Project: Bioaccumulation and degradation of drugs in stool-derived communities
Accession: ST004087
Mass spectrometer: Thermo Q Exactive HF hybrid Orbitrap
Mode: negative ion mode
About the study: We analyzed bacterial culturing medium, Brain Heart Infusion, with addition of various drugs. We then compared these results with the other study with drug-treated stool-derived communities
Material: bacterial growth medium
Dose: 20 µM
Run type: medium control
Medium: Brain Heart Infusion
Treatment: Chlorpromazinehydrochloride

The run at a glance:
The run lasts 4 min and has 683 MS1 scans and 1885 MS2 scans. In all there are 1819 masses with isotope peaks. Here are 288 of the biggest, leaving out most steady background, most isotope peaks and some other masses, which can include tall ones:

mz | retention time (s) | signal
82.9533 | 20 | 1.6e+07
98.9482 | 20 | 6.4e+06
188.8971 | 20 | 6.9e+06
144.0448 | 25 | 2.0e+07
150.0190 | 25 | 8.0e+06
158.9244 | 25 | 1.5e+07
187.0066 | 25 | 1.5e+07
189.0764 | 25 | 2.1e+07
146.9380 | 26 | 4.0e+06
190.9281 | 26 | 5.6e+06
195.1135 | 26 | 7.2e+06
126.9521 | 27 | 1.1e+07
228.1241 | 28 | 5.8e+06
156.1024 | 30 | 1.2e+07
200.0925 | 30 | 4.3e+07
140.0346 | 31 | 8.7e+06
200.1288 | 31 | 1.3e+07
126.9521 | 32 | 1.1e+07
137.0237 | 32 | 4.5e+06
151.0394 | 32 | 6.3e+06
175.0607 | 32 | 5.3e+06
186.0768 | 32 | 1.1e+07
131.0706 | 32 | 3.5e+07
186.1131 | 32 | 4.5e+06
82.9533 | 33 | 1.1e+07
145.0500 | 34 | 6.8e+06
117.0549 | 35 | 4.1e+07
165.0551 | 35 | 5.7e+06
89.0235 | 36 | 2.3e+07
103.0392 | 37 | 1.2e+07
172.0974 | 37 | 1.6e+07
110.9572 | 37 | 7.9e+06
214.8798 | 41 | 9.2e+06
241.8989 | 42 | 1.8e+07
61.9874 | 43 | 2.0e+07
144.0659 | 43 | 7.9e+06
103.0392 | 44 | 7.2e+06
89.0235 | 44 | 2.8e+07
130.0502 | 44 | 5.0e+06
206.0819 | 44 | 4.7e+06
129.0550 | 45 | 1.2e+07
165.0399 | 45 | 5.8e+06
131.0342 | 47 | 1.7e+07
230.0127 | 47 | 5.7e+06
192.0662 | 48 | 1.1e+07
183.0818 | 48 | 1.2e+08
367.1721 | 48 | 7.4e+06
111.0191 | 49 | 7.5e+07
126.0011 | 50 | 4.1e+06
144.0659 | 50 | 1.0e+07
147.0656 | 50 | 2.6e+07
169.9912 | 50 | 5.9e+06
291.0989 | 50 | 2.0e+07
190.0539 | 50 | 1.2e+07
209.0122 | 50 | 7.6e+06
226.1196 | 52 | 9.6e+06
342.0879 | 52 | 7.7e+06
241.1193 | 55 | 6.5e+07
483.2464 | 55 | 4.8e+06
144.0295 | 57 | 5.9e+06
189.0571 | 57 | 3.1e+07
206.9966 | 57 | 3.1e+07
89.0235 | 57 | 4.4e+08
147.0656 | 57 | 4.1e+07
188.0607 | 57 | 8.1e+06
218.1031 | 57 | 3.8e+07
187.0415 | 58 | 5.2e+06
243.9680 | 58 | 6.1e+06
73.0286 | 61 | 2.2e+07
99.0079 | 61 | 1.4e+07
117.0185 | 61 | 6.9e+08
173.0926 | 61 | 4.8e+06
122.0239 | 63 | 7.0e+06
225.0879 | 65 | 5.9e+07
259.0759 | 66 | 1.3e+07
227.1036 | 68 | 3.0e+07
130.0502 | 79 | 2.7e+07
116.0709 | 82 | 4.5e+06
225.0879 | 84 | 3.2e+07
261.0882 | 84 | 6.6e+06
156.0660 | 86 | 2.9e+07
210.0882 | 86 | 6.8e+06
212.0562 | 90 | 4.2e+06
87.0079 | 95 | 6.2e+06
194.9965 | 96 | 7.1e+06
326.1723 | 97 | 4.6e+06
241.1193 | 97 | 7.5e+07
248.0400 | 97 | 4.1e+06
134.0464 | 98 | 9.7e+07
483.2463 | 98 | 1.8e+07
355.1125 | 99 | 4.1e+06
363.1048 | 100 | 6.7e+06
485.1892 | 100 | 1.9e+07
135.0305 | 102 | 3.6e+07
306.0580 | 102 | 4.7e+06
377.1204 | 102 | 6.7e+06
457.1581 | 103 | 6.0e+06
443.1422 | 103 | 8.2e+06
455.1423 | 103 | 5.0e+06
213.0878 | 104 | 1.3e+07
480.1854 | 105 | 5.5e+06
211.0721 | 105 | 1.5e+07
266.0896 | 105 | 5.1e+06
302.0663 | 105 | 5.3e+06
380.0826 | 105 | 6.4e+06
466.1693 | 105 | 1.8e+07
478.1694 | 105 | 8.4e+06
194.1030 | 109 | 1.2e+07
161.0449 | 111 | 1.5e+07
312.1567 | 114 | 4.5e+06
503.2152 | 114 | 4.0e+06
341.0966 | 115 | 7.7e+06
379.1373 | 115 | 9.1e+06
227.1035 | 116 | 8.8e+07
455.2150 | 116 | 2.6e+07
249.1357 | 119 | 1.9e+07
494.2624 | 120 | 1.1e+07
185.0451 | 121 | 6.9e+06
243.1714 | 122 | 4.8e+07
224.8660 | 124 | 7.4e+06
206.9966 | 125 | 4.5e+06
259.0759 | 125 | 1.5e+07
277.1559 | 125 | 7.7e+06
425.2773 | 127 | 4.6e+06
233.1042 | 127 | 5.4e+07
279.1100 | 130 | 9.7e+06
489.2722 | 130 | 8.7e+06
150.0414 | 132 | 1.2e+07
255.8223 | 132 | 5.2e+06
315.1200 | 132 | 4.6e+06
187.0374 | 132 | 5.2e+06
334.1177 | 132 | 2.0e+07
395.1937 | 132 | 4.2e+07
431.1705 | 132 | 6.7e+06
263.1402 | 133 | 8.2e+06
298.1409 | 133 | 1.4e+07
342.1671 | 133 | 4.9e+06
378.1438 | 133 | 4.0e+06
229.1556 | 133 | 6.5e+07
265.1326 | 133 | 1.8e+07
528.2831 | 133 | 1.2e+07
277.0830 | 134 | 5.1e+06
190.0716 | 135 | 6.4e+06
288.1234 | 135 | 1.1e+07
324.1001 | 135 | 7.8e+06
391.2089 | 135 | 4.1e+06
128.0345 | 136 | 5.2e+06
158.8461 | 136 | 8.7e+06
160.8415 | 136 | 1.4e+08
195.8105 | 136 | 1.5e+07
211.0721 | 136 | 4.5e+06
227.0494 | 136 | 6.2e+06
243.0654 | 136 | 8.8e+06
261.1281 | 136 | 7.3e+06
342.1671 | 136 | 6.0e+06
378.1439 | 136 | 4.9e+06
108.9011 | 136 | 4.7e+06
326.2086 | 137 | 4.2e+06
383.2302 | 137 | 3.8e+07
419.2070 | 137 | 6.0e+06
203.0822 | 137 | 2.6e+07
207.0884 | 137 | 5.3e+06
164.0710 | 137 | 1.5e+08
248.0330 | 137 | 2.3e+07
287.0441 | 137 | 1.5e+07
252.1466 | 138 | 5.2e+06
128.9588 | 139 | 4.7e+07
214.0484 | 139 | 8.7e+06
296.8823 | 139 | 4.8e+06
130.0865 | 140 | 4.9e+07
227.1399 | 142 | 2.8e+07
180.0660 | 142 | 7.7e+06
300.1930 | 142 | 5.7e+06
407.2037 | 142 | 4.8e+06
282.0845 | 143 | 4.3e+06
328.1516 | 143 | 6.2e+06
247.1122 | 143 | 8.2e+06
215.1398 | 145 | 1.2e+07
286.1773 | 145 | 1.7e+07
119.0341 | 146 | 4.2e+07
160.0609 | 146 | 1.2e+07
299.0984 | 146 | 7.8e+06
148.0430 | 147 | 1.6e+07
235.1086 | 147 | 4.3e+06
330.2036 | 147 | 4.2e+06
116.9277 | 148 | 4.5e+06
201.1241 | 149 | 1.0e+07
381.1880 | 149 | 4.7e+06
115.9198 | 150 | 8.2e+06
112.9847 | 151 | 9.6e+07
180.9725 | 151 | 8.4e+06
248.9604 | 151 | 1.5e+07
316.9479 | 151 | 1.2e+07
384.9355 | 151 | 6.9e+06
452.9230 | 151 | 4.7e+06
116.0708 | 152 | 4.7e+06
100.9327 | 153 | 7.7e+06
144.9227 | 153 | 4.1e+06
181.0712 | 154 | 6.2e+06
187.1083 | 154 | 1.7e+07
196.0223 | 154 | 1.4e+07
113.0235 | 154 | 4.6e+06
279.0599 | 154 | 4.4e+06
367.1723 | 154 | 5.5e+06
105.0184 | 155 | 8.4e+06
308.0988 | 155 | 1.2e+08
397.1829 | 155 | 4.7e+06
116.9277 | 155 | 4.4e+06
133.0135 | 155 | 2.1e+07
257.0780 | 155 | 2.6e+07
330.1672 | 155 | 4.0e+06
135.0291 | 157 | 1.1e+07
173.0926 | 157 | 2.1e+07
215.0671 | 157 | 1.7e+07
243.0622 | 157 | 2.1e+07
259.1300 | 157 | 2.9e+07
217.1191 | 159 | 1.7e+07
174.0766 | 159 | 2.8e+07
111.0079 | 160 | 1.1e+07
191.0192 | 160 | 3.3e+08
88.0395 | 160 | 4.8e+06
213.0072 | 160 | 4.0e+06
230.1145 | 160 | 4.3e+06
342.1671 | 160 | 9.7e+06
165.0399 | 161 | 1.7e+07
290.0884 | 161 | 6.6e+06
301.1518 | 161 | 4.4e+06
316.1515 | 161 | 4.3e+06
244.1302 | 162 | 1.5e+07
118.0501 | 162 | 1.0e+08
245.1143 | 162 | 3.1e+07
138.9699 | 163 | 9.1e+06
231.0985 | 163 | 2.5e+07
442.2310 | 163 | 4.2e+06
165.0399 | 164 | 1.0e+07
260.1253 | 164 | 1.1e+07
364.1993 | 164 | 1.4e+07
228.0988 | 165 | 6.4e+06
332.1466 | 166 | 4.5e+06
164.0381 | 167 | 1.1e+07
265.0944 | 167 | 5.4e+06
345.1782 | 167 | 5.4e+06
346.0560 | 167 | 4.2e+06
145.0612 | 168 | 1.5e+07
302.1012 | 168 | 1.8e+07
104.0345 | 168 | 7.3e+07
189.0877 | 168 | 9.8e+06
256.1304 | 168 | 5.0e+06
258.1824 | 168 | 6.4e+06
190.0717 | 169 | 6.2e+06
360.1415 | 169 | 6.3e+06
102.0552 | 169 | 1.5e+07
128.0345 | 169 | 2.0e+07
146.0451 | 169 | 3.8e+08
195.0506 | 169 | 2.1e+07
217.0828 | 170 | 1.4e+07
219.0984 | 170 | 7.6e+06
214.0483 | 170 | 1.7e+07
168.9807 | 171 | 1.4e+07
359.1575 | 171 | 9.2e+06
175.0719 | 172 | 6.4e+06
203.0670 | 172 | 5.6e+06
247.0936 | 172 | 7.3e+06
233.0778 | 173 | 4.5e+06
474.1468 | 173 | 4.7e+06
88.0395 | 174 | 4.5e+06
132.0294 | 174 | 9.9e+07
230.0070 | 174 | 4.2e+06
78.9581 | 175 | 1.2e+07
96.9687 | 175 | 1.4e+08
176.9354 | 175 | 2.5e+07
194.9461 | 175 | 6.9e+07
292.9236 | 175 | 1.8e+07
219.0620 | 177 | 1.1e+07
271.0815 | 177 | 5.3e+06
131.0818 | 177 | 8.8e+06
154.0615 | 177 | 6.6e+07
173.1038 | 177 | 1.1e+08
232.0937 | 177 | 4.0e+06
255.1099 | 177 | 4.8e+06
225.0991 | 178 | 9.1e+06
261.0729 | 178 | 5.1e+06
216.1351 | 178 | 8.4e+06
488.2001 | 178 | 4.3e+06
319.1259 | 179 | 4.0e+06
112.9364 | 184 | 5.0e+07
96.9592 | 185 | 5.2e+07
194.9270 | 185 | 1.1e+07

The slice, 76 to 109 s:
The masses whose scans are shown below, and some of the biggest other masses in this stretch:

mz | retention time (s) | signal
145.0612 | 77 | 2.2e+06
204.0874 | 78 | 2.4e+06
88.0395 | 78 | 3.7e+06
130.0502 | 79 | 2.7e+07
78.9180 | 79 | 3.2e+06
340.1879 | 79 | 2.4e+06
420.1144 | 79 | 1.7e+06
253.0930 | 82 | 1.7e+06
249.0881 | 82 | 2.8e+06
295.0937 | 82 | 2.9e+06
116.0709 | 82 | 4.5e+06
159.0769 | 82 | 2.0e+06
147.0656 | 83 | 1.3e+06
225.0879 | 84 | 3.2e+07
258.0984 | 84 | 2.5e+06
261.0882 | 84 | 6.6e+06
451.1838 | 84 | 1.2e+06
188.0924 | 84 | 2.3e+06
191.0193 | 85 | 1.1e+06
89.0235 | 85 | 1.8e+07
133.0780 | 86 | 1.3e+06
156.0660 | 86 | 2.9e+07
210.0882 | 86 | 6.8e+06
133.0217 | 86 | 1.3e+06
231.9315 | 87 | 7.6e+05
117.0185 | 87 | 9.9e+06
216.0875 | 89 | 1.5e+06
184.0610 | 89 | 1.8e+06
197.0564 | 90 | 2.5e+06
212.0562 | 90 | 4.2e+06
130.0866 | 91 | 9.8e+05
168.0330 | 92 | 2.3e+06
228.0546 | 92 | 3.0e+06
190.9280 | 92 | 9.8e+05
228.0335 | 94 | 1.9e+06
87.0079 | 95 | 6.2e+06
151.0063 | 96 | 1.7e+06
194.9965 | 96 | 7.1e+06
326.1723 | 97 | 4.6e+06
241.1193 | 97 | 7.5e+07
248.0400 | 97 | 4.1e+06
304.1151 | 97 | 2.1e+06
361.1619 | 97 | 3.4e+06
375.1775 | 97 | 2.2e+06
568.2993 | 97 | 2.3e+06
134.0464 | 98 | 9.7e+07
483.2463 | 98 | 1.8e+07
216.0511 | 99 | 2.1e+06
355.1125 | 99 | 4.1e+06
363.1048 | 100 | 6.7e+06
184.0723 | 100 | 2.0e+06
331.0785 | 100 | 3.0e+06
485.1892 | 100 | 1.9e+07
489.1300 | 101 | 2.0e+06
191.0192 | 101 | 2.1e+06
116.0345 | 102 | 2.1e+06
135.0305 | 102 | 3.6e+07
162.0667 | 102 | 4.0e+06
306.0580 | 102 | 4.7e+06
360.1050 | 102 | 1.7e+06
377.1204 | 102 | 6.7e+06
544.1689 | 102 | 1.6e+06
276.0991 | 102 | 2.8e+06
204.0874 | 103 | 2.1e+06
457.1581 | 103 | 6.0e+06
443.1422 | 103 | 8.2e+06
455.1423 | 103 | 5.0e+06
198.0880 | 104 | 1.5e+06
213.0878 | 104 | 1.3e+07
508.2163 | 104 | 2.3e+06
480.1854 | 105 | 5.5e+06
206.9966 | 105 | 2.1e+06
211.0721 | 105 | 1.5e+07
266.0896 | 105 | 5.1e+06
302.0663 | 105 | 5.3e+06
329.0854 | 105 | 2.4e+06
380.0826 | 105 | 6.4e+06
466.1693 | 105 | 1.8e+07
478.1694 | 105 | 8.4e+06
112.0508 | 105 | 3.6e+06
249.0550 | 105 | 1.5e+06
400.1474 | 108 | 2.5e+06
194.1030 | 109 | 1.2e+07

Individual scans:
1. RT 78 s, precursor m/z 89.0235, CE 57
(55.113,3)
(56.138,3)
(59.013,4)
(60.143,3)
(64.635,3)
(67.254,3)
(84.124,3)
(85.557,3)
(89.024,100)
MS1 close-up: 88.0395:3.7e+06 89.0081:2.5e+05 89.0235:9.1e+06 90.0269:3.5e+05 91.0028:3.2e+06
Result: Composition C3H5O3-; not identified further. This scan alone may not settle the call.

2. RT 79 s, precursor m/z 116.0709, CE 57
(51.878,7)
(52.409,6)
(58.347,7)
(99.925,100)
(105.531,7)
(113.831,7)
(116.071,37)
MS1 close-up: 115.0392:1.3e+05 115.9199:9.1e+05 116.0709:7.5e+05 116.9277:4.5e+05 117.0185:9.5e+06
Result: Composition C5H10NO2-; not identified further. This scan alone may not settle the call. The spectrum may be mixed.

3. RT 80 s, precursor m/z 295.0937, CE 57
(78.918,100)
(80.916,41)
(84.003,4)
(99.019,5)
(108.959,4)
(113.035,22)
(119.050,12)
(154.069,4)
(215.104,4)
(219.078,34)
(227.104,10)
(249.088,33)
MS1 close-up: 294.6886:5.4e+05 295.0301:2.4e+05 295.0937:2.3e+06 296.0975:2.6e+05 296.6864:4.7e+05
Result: Ion formula probably C13H15N2O6-.

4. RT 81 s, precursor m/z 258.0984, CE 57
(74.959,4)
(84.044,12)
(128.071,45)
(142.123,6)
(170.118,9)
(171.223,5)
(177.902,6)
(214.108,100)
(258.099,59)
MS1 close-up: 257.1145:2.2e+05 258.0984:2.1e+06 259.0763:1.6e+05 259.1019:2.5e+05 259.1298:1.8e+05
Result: Ion formula probably C11H16NO6-.
Candidates for C11H17NO6 [M-H]-, with the chance of each:
2-(oxane-2-carbonylamino)pentanedioic acid, O=C(O)CCC(NC(=O)C1CCCCO1)C(=O)O 0.05
O=C(O)CCC(C(=O)O)N1CCCCC1C(=O)O (in silico) 0.04
2-[(2-methyloxolane-2-carbonyl)amino]pentanedioic acid, CC1(C(=O)NC(CCC(=O)O)C(=O)O)CCCO1 0.04
something else 0.87
Assigned peaks:
84.044: C4H6NO-
128.071: C6H10NO2-
142.123: C8H16NO-
170.118: C9H16NO2- loss of C2O4
214.108: C10H16NO4- loss of CO2
258.099: C11H16NO6- precursor

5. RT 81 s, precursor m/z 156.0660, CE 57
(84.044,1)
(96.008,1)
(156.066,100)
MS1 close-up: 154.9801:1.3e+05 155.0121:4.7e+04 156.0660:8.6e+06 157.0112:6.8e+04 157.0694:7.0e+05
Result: Ion C7H10NO3-, likely [M-H]- of C7H11NO3; structure open.
Assigned peaks:
84.044: C4H6NO- loss of C3H4O2
96.008: C4H2NO2- loss of C3H8O
156.066: C7H10NO3- precursor

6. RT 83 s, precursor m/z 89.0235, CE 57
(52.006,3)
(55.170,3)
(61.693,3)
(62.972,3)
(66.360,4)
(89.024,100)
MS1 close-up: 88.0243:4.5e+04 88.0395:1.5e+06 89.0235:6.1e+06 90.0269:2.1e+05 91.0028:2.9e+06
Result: Composition C3H5O3-; not identified further. This scan alone may not settle the call.

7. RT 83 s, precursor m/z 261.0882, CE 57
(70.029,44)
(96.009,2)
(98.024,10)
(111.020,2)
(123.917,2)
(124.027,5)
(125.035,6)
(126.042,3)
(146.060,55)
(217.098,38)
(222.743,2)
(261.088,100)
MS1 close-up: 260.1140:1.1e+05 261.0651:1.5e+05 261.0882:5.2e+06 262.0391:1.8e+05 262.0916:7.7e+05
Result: Tentatively O=C(O)CC1NC(=O)C(Cc2ccccc2)NC1=O or a related isomer (C13H14N2O4, [M-H]-). Likely class: Carboxylic acids and derivatives.
Assigned peaks:
70.029: C3H4NO-
98.024: C4H4NO2-
111.020: C4H3N2O2-
125.035: C5H5N2O2-
146.060: C9H8NO-
217.098: C12H13N2O2- loss of CO2
261.088: C13H13N2O4- precursor

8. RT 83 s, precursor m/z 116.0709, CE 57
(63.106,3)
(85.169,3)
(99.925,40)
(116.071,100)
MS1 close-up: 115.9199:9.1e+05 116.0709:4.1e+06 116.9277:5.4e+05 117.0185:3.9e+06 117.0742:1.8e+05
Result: Composition C5H10NO2-; not identified further. This scan alone may not settle the call.

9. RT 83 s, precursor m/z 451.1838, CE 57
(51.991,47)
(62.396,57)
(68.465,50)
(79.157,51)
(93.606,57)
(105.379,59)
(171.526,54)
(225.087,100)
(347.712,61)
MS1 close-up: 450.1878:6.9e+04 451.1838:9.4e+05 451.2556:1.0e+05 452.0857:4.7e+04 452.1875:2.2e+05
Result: Ion formula probably C20H27N4O8-. This ion alone may not settle the call. Much of the strong signal is not assigned to this ion.

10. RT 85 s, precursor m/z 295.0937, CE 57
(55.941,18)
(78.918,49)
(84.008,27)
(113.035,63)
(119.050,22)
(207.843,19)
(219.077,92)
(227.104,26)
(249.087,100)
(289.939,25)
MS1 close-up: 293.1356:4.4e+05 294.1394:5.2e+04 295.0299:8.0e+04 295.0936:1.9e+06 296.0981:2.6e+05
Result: Ion formula probably C13H15N2O6-.
Assigned peaks:
84.008: C3H2NO2-
113.035: C4H5N2O2-
119.050: C8H7O-
219.077: C11H11N2O3- loss of C2H4O3
249.087: C12H13N2O4- loss of CH2O2

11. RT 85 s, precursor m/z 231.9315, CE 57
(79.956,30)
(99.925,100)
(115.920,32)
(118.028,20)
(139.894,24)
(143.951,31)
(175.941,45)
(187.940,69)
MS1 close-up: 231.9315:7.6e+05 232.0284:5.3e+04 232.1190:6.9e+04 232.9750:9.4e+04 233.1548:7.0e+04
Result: Reads as inorganic or metal-containing ion.

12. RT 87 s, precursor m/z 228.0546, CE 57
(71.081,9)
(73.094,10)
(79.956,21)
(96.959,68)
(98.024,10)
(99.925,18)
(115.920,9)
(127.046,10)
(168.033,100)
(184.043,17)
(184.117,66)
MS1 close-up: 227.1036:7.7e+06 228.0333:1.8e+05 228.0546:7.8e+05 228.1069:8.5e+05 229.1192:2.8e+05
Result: Ion formula probably C6H14NO6S-. Likely class: Organic sulfuric acids and derivatives. The spectrum may be mixed.
Candidates for C4H11NO4S [M+CH3COO]-, with the chance of each:
[2-(dimethylamino)ethoxy]sulfonic acid, CN(C)CCOS(=O)(=O)O 0.09
(2-amino-2-methylpropyl) hydrogen sulfate, CC(C)(N)COS(=O)(=O)O 0.04
2-(ethylamino)ethyl hydrogen sulfate, CCNCCOS(=O)(=O)O 0.03
something else 0.84
Assigned peaks:
96.959: HO4S-
98.024: C4H4NO2-
168.033: C4H10NO4S- loss of C2H4O2

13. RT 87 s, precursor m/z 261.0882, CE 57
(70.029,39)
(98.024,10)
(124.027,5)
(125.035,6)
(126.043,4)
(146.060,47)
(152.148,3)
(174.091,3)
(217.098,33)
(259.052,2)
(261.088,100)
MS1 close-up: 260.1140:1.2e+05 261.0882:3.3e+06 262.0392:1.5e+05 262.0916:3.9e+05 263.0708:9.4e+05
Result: Tentatively O=C(O)CC1NC(=O)C(Cc2ccccc2)NC1=O or a related isomer (C13H14N2O4, [M-H]-). Likely class: Carboxylic acids and derivatives.
Assigned peaks:
70.029: C3H4NO-
98.024: C4H4NO2-
125.035: C5H5N2O2-
146.060: C9H8NO-
174.091: C11H12NO- loss of C2HNO3
217.098: C12H13N2O2- loss of CO2
261.088: C13H13N2O4- precursor

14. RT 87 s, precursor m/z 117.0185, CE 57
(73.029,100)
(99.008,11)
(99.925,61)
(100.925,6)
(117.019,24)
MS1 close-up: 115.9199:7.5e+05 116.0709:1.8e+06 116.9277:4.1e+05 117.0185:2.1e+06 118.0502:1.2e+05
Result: Likely Succinic acid, O=C(O)CCC(=O)O (C4H6O4, [M-H]-).
Candidates for C4H6O4 [M-H]-, with the chance of each:
Succinic acid, O=C(O)CCC(=O)O 0.75
something else 0.25
Assigned peaks:
73.029: C3H5O2- loss of CO2
99.008: C4H3O3- loss of H2O
117.019: C4H5O4- precursor

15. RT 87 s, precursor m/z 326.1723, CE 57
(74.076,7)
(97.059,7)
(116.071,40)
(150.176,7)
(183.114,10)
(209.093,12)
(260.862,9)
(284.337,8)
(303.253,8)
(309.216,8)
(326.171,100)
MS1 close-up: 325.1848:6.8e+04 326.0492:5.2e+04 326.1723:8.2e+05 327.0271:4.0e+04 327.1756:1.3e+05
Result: Ion C15H24N3O5-, likely [M-H]- of C15H25N3O5; structure open. This scan alone may not settle the call.
Candidates for C15H25N3O5 [M-H]-, with the chance of each:
CC(C)C(NC(=O)C(NC(=O)C1CCC(=O)N1)C(C)C)C(=O)O (in silico) 0.17
something else 0.83
Assigned peaks:
116.071: C5H10NO2-
183.114: C9H15N2O2-
209.093: C10H13N2O3-
326.171: C15H24N3O5- precursor

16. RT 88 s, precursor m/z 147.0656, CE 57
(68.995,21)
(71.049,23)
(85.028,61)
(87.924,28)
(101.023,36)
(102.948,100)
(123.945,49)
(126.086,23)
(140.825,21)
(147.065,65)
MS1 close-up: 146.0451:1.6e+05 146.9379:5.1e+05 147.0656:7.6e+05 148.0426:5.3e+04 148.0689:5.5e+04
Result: Ion formula probably C6H11O4-. Much of the strong signal is not assigned to this ion.

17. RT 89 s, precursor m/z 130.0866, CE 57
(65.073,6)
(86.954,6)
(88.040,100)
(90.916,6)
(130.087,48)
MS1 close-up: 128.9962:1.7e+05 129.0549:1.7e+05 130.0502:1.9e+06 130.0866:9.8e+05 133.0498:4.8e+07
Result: Ion C6H12NO2-, likely [M-H]- of C6H13NO2; structure open. The spectrum may be mixed.
Assigned peaks:
88.040: C3H6NO2- loss of C3H6
130.087: C6H12NO2- precursor

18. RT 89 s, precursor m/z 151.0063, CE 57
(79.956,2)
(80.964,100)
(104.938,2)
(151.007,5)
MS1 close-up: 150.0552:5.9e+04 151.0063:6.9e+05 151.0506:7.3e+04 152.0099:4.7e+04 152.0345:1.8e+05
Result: Ion C4H7O4S-, likely [M-H]- of C4H8O4S; structure open. This scan alone may not settle the call.
Candidates for C4H8O4S [M-H]-, with the chance of each:
3-oxobutane-1-sulfonic acid, CC(=O)CCS(=O)(=O)O 0.10
C=C(CO)CS(=O)(=O)O (in silico) 0.06
something else 0.84
Assigned peaks:
80.964: HO3S- loss of C4H6O
151.007: C4H7O4S- precursor

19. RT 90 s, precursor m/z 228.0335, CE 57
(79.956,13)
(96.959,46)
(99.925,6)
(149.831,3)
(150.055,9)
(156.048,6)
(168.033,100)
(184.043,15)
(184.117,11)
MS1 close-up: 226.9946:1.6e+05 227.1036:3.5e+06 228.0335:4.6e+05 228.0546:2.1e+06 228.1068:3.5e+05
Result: Composition C9H10NO4S-; not identified further. This scan alone may not settle the call. The spectrum may be mixed.

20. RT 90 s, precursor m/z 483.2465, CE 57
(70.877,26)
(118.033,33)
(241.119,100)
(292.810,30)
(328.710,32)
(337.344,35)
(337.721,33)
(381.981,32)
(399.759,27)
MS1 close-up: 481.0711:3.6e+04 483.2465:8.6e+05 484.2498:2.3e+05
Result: Ion formula probably C22H35N4O8-. This scan alone may not settle the call. Much of the strong signal is not assigned to this ion.

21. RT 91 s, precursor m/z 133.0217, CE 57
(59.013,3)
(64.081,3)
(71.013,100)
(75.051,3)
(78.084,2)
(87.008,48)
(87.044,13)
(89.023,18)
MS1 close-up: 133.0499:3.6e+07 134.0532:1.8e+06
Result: Formula: undetermined. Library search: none. The spectrum may be mixed.

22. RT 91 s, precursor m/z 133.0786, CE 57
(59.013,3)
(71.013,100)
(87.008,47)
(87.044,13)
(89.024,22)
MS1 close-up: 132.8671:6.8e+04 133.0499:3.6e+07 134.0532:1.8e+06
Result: Formula: undetermined. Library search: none. The spectrum may be mixed.

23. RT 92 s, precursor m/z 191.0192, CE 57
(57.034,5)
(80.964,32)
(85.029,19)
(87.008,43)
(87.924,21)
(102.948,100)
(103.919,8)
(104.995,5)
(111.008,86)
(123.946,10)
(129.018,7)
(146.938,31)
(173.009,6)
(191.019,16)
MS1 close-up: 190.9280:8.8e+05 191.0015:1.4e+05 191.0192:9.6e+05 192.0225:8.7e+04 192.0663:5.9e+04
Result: Likely Citric acid, O=C(O)CC(O)(CC(=O)O)C(=O)O (C6H8O7, [M-H]-). Much of the strong signal is not assigned to this ion. The spectrum may be mixed.

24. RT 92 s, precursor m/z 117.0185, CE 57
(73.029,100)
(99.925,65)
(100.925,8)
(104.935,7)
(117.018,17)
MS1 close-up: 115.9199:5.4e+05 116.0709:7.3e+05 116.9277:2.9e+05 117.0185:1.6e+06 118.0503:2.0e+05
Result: Likely Succinic acid, O=C(O)CCC(=O)O (C4H6O4, [M-H]-).
Candidates for C4H6O4 [M-H]-, with the chance of each:
Succinic acid, O=C(O)CCC(=O)O 0.75
something else 0.25
Assigned peaks:
73.029: C3H5O2- loss of CO2
117.018: C4H5O4- precursor

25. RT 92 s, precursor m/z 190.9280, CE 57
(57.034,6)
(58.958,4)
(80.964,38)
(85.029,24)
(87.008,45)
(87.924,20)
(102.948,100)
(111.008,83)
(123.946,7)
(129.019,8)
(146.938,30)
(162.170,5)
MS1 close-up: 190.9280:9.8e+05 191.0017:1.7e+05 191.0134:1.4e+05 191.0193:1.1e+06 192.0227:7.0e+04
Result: Reads as inorganic or metal-containing ion. The spectrum may be mixed.

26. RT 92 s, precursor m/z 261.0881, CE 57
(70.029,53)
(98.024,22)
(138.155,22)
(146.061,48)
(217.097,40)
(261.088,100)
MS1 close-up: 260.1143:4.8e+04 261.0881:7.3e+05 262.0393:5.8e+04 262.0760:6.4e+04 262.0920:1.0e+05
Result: Tentatively O=C(O)CC1NC(=O)C(Cc2ccccc2)NC1=O or a related isomer (C13H14N2O4, [M-H]-). Likely class: Carboxylic acids and derivatives.
Assigned peaks:
70.029: C3H4NO-
98.024: C4H4NO2-
146.061: C9H8NO-
217.097: C12H13N2O2- loss of CO2
261.088: C13H13N2O4- precursor

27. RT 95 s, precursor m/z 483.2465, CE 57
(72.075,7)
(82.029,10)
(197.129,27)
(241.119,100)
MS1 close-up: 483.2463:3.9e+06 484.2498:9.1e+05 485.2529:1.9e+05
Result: Ion formula probably C22H35N4O8-.
Assigned peaks:
82.029: C4H4NO-
197.129: C10H17N2O2-

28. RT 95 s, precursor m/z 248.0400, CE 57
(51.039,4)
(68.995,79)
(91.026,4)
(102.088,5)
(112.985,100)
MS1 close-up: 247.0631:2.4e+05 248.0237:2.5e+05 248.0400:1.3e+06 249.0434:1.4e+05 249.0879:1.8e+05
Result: Likely Adenine, Nc1nc[nH]c2ncnc1-2 (C5H5N5, [M+CF3COO]-). This ion alone may not settle the call.
Assigned peaks:
68.995: CF3-
112.985: C2F3O2-

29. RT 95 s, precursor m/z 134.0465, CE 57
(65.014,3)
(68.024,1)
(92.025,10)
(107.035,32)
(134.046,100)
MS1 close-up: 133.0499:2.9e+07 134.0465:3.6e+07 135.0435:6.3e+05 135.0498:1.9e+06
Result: Comes out with scan 28, and together they fit one molecule, C5H5N5, as [M+CF3COO]- there and [M-H]- here. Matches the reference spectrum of Adenine. Formula C5H5N5, ion [M-H]-, structure c12ncnc-1[nH]cnc2N. (Organoheterocyclic compounds > Imidazopyrimidines).
Assigned peaks:
65.014: C3HN2- loss of C2H3N3
92.025: C4H2N3- loss of CH2N2
107.035: C4H3N4- loss of HCN
134.046: C5H4N5- precursor

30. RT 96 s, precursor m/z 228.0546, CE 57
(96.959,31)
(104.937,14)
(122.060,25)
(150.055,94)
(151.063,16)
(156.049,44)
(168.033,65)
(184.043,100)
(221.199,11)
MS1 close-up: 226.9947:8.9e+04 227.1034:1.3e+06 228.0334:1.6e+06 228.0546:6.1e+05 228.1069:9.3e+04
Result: Composition C6H14NO6S-; not identified further. This ion alone may not settle the call. The spectrum may be mixed.

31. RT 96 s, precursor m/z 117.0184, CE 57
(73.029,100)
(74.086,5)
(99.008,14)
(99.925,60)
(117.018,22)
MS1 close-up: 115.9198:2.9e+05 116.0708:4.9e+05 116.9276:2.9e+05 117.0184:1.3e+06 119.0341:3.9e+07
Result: Likely Succinic acid, O=C(O)CCC(=O)O (C4H6O4, [M-H]-).
Candidates for C4H6O4 [M-H]-, with the chance of each:
Succinic acid, O=C(O)CCC(=O)O 0.75
something else 0.25
Assigned peaks:
73.029: C3H5O2- loss of CO2
99.008: C4H3O3- loss of H2O
117.018: C4H5O4- precursor

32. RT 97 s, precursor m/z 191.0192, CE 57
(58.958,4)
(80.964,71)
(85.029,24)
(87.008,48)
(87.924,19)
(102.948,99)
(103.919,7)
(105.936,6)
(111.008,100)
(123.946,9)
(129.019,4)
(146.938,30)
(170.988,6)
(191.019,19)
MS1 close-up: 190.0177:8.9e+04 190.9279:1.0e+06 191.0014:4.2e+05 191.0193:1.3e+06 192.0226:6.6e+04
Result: Likely Citric acid, O=C(O)CC(O)(CC(=O)O)C(=O)O (C6H8O7, [M-H]-). Much of the strong signal is not assigned to this ion. The spectrum may be mixed.

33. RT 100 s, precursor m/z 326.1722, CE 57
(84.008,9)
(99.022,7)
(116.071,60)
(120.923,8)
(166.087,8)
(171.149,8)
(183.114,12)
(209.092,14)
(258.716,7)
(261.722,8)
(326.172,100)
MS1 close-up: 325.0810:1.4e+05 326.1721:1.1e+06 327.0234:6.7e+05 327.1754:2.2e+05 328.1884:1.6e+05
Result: Ion formula probably C15H24N3O5-.
Assigned peaks:
84.008: C3H2NO2-
116.071: C5H10NO2-
166.087: C9H12NO2-
171.149: C9H19N2O-
183.114: C9H15N2O2-
209.092: C10H13N2O3-
326.172: C15H24N3O5- precursor

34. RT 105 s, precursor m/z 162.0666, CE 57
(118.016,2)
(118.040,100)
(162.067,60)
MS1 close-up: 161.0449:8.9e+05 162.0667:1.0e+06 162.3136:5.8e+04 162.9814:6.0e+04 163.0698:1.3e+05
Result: Ion C8H8N3O-, likely [M-H]- of C8H9N3O; structure open. This scan alone may not settle the call.
Assigned peaks:
118.040: C6H4N3- loss of C2H4O
162.067: C8H8N3O- precursor

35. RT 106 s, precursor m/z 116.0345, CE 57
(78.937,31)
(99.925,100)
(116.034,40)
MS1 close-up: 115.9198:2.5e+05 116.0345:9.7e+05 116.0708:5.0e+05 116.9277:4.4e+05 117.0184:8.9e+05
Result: Composition C4H6NO3-; not identified further. This scan alone may not settle the call.

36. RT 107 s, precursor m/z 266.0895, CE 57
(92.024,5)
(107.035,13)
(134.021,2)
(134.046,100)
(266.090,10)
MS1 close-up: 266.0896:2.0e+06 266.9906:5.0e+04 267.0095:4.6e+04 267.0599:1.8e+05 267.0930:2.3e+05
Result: Likely Adenosine, Nc1ncnc2c1ncn2C1OC(CO)C(O)C1O (C10H13N5O4, [M-H]-).
Candidates for C10H13N5O4 [M-H]-, with the chance of each:
Adenosine, Nc1ncnc2c1ncn2C1OC(CO)C(O)C1O 0.78
something else 0.22
Assigned peaks:
92.024: C4H2N3-
134.046: C5H4N5- deprotonated adenine
266.090: C10H12N5O4- precursor

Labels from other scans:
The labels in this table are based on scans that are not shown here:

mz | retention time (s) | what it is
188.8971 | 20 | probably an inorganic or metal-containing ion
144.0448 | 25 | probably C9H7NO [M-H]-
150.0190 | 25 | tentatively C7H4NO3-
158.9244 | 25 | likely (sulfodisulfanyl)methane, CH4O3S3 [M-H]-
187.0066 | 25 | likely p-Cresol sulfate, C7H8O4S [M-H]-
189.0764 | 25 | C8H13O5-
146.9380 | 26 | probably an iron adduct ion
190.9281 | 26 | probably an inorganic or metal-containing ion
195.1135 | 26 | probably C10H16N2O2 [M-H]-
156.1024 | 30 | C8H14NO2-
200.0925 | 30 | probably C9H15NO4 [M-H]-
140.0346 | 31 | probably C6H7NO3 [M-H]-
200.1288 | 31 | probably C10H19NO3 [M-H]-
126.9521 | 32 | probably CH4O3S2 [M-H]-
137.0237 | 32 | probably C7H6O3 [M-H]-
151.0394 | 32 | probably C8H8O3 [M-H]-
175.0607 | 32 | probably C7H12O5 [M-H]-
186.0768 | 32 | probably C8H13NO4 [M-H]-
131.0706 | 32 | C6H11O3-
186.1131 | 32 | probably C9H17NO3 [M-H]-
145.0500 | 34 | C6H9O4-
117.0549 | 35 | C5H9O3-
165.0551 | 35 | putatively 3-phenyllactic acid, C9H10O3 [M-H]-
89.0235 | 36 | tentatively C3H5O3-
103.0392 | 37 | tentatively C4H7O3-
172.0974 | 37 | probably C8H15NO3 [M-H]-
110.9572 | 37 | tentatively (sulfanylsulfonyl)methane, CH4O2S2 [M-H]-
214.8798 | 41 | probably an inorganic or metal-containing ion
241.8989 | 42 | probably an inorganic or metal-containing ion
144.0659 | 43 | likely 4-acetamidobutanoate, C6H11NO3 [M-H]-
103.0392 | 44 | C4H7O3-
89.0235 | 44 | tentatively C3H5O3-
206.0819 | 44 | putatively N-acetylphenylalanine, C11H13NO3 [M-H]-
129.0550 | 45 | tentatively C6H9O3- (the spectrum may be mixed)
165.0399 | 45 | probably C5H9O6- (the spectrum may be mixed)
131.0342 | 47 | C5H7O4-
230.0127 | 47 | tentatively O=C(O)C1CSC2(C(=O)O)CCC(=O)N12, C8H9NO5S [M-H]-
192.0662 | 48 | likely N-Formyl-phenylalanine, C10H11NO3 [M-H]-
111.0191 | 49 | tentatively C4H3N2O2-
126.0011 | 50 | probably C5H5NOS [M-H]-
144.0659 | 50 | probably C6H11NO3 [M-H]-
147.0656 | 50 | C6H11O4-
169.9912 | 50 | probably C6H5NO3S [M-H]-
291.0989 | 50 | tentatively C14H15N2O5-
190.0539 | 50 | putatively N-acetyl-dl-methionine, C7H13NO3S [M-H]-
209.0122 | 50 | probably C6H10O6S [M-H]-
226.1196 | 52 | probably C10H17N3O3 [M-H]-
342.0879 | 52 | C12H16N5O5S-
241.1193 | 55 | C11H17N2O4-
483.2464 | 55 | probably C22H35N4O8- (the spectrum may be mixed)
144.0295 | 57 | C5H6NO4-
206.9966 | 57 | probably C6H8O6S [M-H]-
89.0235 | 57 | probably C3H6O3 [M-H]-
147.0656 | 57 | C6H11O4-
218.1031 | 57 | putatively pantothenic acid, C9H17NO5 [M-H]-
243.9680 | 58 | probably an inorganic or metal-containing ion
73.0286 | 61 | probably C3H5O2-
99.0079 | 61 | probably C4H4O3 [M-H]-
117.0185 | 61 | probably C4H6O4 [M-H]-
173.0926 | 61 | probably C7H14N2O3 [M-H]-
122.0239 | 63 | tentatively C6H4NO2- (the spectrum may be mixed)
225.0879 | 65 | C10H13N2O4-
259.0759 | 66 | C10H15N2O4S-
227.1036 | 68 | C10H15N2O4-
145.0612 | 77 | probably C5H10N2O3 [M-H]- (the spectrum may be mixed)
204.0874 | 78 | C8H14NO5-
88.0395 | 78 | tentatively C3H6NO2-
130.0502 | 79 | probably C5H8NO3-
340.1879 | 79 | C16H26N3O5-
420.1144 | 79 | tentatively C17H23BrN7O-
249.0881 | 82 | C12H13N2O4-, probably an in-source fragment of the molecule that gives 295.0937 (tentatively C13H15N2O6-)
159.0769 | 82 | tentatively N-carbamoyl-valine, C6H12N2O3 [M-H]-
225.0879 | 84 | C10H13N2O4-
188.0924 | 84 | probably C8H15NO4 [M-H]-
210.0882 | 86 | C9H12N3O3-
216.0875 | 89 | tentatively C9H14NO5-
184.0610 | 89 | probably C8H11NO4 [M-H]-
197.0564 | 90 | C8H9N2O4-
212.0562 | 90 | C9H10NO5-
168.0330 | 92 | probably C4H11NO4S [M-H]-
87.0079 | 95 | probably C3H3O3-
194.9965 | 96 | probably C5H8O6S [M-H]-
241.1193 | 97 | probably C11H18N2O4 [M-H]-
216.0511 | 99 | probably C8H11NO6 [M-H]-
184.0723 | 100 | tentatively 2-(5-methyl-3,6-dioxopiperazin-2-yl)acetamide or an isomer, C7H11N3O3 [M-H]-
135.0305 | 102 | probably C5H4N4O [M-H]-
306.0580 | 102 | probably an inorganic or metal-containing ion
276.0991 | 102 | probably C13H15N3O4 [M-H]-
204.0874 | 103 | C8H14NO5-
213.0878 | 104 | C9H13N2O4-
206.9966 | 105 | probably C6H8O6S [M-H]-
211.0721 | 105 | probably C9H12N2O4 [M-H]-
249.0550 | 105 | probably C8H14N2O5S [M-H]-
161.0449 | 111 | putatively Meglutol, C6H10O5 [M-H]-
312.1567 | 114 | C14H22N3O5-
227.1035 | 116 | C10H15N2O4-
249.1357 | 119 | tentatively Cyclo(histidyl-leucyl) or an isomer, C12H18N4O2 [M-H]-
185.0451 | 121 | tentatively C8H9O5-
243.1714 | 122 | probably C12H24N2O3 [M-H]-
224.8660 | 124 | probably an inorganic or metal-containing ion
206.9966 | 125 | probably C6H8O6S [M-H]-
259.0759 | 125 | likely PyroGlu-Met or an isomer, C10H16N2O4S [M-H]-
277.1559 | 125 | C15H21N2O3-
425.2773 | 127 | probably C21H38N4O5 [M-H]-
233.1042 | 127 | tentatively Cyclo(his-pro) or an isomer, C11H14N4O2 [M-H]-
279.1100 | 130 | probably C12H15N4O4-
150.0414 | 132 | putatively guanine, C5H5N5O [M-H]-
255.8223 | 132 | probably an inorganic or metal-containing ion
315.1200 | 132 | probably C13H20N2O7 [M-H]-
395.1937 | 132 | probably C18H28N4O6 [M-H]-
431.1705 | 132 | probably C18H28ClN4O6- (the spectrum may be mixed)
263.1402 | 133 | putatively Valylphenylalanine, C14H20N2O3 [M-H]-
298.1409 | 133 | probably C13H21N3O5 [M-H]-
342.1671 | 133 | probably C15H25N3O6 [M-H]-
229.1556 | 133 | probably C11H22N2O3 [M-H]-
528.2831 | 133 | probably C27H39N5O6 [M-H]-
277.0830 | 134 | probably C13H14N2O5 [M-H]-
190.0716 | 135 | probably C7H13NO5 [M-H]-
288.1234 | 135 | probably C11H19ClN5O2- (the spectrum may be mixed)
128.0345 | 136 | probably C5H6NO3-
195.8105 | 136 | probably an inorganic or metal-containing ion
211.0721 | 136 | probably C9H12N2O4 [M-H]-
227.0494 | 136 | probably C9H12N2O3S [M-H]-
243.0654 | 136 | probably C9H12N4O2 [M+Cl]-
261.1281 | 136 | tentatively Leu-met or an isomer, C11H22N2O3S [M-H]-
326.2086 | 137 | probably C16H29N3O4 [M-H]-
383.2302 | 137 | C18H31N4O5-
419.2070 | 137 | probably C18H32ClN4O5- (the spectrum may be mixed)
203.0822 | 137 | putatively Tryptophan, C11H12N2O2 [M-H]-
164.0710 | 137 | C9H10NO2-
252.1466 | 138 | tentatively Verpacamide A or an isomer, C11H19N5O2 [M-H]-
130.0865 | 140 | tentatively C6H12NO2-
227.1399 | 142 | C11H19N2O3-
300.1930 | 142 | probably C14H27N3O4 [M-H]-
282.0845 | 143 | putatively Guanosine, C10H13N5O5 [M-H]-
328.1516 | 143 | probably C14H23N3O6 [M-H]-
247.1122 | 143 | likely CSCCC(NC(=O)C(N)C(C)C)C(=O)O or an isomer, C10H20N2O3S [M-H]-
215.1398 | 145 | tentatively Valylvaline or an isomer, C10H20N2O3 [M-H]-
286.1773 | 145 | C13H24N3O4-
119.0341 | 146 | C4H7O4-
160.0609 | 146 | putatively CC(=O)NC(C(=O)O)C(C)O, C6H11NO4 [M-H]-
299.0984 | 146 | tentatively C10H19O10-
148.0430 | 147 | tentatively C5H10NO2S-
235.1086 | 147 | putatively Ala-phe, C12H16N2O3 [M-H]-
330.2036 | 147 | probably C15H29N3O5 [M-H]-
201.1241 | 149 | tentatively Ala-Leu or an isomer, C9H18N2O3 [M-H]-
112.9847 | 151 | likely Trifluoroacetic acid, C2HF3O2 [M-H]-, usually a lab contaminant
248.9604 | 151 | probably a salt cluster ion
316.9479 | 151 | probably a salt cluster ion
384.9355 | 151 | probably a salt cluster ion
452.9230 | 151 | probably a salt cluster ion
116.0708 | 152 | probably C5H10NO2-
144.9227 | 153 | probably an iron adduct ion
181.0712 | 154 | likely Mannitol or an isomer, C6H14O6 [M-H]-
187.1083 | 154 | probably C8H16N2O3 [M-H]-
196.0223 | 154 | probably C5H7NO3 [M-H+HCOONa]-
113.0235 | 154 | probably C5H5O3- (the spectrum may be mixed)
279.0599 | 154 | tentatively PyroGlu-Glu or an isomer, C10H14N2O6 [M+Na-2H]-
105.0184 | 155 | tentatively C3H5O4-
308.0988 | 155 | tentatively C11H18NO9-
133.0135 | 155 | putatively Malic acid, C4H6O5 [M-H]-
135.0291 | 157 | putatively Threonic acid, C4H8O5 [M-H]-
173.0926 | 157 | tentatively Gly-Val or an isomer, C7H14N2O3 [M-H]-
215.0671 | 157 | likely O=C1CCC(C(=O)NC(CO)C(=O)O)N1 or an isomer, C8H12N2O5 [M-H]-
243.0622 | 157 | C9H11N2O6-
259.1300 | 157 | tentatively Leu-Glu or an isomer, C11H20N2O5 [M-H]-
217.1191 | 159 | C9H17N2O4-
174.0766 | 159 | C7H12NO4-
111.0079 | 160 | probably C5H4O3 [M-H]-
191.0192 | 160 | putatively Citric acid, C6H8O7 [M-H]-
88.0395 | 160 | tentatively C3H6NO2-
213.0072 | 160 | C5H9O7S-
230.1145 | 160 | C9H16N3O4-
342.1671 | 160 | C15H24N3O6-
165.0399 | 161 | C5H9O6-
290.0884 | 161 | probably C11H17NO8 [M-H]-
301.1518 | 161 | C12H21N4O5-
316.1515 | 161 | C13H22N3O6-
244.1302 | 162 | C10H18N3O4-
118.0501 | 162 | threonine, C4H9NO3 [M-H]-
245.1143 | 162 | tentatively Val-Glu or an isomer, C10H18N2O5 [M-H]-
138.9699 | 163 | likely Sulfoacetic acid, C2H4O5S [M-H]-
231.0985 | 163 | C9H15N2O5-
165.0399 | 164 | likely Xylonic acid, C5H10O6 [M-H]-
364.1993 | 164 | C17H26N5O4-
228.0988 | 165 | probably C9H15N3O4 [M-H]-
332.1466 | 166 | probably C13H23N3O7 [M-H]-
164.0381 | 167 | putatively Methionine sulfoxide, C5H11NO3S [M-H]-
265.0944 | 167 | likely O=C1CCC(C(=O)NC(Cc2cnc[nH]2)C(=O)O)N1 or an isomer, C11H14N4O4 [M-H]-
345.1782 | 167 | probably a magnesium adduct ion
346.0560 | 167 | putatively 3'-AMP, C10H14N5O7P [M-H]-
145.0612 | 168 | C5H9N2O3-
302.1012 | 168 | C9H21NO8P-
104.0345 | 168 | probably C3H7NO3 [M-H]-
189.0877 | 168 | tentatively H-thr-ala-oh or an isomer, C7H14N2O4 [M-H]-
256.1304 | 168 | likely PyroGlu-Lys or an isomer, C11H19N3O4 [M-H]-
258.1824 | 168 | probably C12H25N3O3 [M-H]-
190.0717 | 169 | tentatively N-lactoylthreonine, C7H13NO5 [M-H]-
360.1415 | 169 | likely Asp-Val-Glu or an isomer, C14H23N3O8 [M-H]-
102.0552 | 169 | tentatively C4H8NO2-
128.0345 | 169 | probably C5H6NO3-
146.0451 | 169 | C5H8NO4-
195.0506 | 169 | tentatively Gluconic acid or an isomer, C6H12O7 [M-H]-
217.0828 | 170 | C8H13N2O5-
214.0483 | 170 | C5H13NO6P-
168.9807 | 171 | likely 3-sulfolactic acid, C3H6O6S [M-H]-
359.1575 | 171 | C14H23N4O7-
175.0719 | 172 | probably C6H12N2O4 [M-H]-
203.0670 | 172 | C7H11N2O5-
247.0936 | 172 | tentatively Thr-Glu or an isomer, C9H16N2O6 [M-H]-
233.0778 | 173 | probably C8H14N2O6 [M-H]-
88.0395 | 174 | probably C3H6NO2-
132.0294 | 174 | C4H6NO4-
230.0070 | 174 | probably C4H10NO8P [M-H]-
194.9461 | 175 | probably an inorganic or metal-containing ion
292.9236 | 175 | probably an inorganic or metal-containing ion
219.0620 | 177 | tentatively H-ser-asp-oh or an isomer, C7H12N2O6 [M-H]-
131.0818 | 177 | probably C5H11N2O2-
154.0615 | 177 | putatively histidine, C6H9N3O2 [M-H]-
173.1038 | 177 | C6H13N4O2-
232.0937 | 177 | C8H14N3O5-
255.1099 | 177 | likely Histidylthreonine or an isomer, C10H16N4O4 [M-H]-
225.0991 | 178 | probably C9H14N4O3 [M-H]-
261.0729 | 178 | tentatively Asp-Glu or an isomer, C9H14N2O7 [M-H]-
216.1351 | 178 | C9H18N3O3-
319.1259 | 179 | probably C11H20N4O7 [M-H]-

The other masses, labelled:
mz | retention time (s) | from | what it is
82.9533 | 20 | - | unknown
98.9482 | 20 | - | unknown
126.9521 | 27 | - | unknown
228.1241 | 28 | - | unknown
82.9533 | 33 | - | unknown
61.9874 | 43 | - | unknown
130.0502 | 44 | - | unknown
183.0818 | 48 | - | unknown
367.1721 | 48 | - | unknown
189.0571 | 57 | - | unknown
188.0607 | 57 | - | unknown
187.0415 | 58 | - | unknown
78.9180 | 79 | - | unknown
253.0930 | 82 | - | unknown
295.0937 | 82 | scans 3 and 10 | tentatively C13H15N2O6-
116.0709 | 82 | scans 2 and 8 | probably C5H10NO2- (the spectrum may be mixed)
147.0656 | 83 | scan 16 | tentatively C6H11O4- (the spectrum may be mixed)
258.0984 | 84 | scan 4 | tentatively C11H16NO6-
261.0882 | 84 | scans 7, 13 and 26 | tentatively O=C(O)CC1NC(=O)C(Cc2ccccc2)NC1=O or an isomer, C13H14N2O4 [M-H]-
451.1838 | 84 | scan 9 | tentatively C20H27N4O8- (the spectrum may be mixed)
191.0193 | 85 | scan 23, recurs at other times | likely Citric acid, C6H8O7 [M-H]- (the spectrum may be mixed) (perhaps background, or a peak's tail)
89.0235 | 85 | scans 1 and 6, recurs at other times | probably C3H5O3- (perhaps background, or a peak's tail)
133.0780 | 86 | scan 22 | unknown
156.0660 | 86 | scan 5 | probably C7H11NO3 [M-H]-
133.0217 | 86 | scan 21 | unknown
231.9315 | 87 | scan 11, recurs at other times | probably an inorganic or metal-containing ion (perhaps background, or a peak's tail)
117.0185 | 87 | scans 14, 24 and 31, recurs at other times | likely Succinic acid, C4H6O4 [M-H]- (perhaps background, or a peak's tail)
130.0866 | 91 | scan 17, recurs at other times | probably C6H13NO2 [M-H]- (the spectrum may be mixed) (perhaps background, or a peak's tail)
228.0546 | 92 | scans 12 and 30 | tentatively C6H14NO6S- (the spectrum may be mixed)
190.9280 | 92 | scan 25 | probably an inorganic or metal-containing ion
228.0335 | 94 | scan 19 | probably C9H10NO4S- (the spectrum may be mixed)
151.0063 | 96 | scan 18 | probably C4H8O4S [M-H]-
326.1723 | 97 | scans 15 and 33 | probably C15H25N3O5 [M-H]-
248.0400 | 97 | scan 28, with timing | probably [M+CF3COO]- of the molecule that gives 134.0464 (putatively Adenine)
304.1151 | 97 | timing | probably [M+NO3]- of the molecule that gives 241.1193 (C11H18N2O4)
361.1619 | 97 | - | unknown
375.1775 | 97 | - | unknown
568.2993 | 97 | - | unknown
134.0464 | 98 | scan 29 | putatively Adenine, C5H5N5 [M-H]-
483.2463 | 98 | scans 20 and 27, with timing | probably [2M-H]- of the molecule that gives 241.1193 (C11H18N2O4)
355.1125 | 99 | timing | probably [M+CF3COO]- of the molecule that gives 241.1193 (C11H18N2O4)
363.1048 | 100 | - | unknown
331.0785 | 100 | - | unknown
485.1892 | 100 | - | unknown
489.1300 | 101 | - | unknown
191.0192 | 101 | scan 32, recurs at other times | likely Citric acid, C6H8O7 [M-H]- (the spectrum may be mixed) (perhaps background, or a peak's tail)
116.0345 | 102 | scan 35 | probably C4H6NO3-
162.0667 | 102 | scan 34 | probably C8H9N3O [M-H]-
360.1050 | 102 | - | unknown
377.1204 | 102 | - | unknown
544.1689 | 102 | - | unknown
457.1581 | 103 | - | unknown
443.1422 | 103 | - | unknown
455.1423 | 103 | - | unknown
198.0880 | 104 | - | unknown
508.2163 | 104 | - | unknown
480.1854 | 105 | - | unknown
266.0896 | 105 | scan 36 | likely Adenosine, C10H13N5O4 [M-H]-
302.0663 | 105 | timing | probably [M+Cl]- of the molecule that gives 266.0896 (likely Adenosine)
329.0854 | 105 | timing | probably [M+NO3]- of the molecule that gives 266.0896 (likely Adenosine)
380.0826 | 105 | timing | probably [M+CF3COO]- of the molecule that gives 266.0896 (likely Adenosine)
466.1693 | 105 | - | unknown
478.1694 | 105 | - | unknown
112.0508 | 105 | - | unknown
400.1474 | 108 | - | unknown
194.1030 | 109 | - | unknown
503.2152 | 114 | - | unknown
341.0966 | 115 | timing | probably [M+CF3COO]- of the molecule that gives 227.1035 (C10H16N2O4)
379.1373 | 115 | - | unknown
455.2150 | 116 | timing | probably [2M-H]- of the molecule that gives 227.1035 (C10H16N2O4)
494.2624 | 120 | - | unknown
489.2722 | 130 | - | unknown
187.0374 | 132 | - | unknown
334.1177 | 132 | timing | probably [M+Cl]- of the molecule that gives 298.1409 (C13H21N3O5)
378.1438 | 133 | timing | probably [M+Cl]- of the molecule that gives 342.1671 (C15H25N3O6)
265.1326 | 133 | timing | probably [M+Cl]- of the molecule that gives 229.1556 (C11H22N2O3)
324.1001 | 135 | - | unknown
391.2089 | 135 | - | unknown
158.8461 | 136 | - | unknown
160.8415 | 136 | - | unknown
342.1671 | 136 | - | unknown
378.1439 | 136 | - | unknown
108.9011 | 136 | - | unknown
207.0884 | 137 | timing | probably [M-H]- of the molecule that gives 243.0654 (C9H12N4O2)
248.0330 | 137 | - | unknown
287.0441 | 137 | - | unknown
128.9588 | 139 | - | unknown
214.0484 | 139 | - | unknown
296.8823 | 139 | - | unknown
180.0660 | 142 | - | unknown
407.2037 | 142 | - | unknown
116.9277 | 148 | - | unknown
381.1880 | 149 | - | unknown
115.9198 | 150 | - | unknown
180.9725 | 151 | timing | probably [M-H+HCOONa]- of the molecule that gives 112.9847 (likely Trifluoroacetic acid), usually a lab contaminant
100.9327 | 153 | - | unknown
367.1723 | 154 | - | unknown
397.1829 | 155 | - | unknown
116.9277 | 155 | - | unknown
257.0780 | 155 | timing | probably [M-H]- of the molecule that gives 279.0599 (tentatively PyroGlu-Glu or an isomer)
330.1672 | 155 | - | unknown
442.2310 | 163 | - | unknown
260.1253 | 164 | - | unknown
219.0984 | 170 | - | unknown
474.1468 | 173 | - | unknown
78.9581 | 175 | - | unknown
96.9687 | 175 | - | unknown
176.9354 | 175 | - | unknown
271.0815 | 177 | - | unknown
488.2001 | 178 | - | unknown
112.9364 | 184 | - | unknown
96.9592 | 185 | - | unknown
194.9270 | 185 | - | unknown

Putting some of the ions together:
- At 97 s, 4 masses probably come from one molecule, C11H18N2O4: 241.1193 [M-H]-, 304.1151 [M+NO3]-, 355.1125 [M+CF3COO]- and 483.2463 [2M-H]-.
- At 98 s, 2 masses probably come from one molecule, putatively Adenine (C5H5N5): 134.0464 [M-H]- and 248.0400 [M+CF3COO]-.
- At 105 s, 4 masses probably come from one molecule, likely Adenosine (C10H13N5O4): 266.0896 [M-H]-, 302.0663 [M+Cl]-, 329.0854 [M+NO3]- and 380.0826 [M+CF3COO]-.
- At 116 s, 3 masses probably come from one molecule, C10H16N2O4: 227.1035 [M-H]-, 341.0966 [M+CF3COO]- and 455.2150 [2M-H]-.
- At 133 s, 2 masses probably come from one molecule, C13H21N3O5: 298.1409 [M-H]- and 334.1177 [M+Cl]-.
- At 133 s, 2 masses probably come from one molecule, C15H25N3O6: 342.1671 [M-H]- and 378.1438 [M+Cl]-.
- At 133 s, 2 masses probably come from one molecule, C11H22N2O3: 229.1556 [M-H]- and 265.1326 [M+Cl]-.
- At 136 s, 2 masses probably come from one molecule, C9H12N4O2: 243.0654 [M+Cl]- and 207.0884 [M-H]-.
- At 151 s, 2 masses probably come from one molecule, likely Trifluoroacetic acid (C2HF3O2), usually a lab contaminant: 112.9847 [M-H]- and 180.9725 [M-H+HCOONa]-.
- At 154 s, 2 masses probably come from one molecule, tentatively PyroGlu-Glu or an isomer (C10H14N2O6): 279.0599 [M+Na-2H]- and 257.0780 [M-H]-.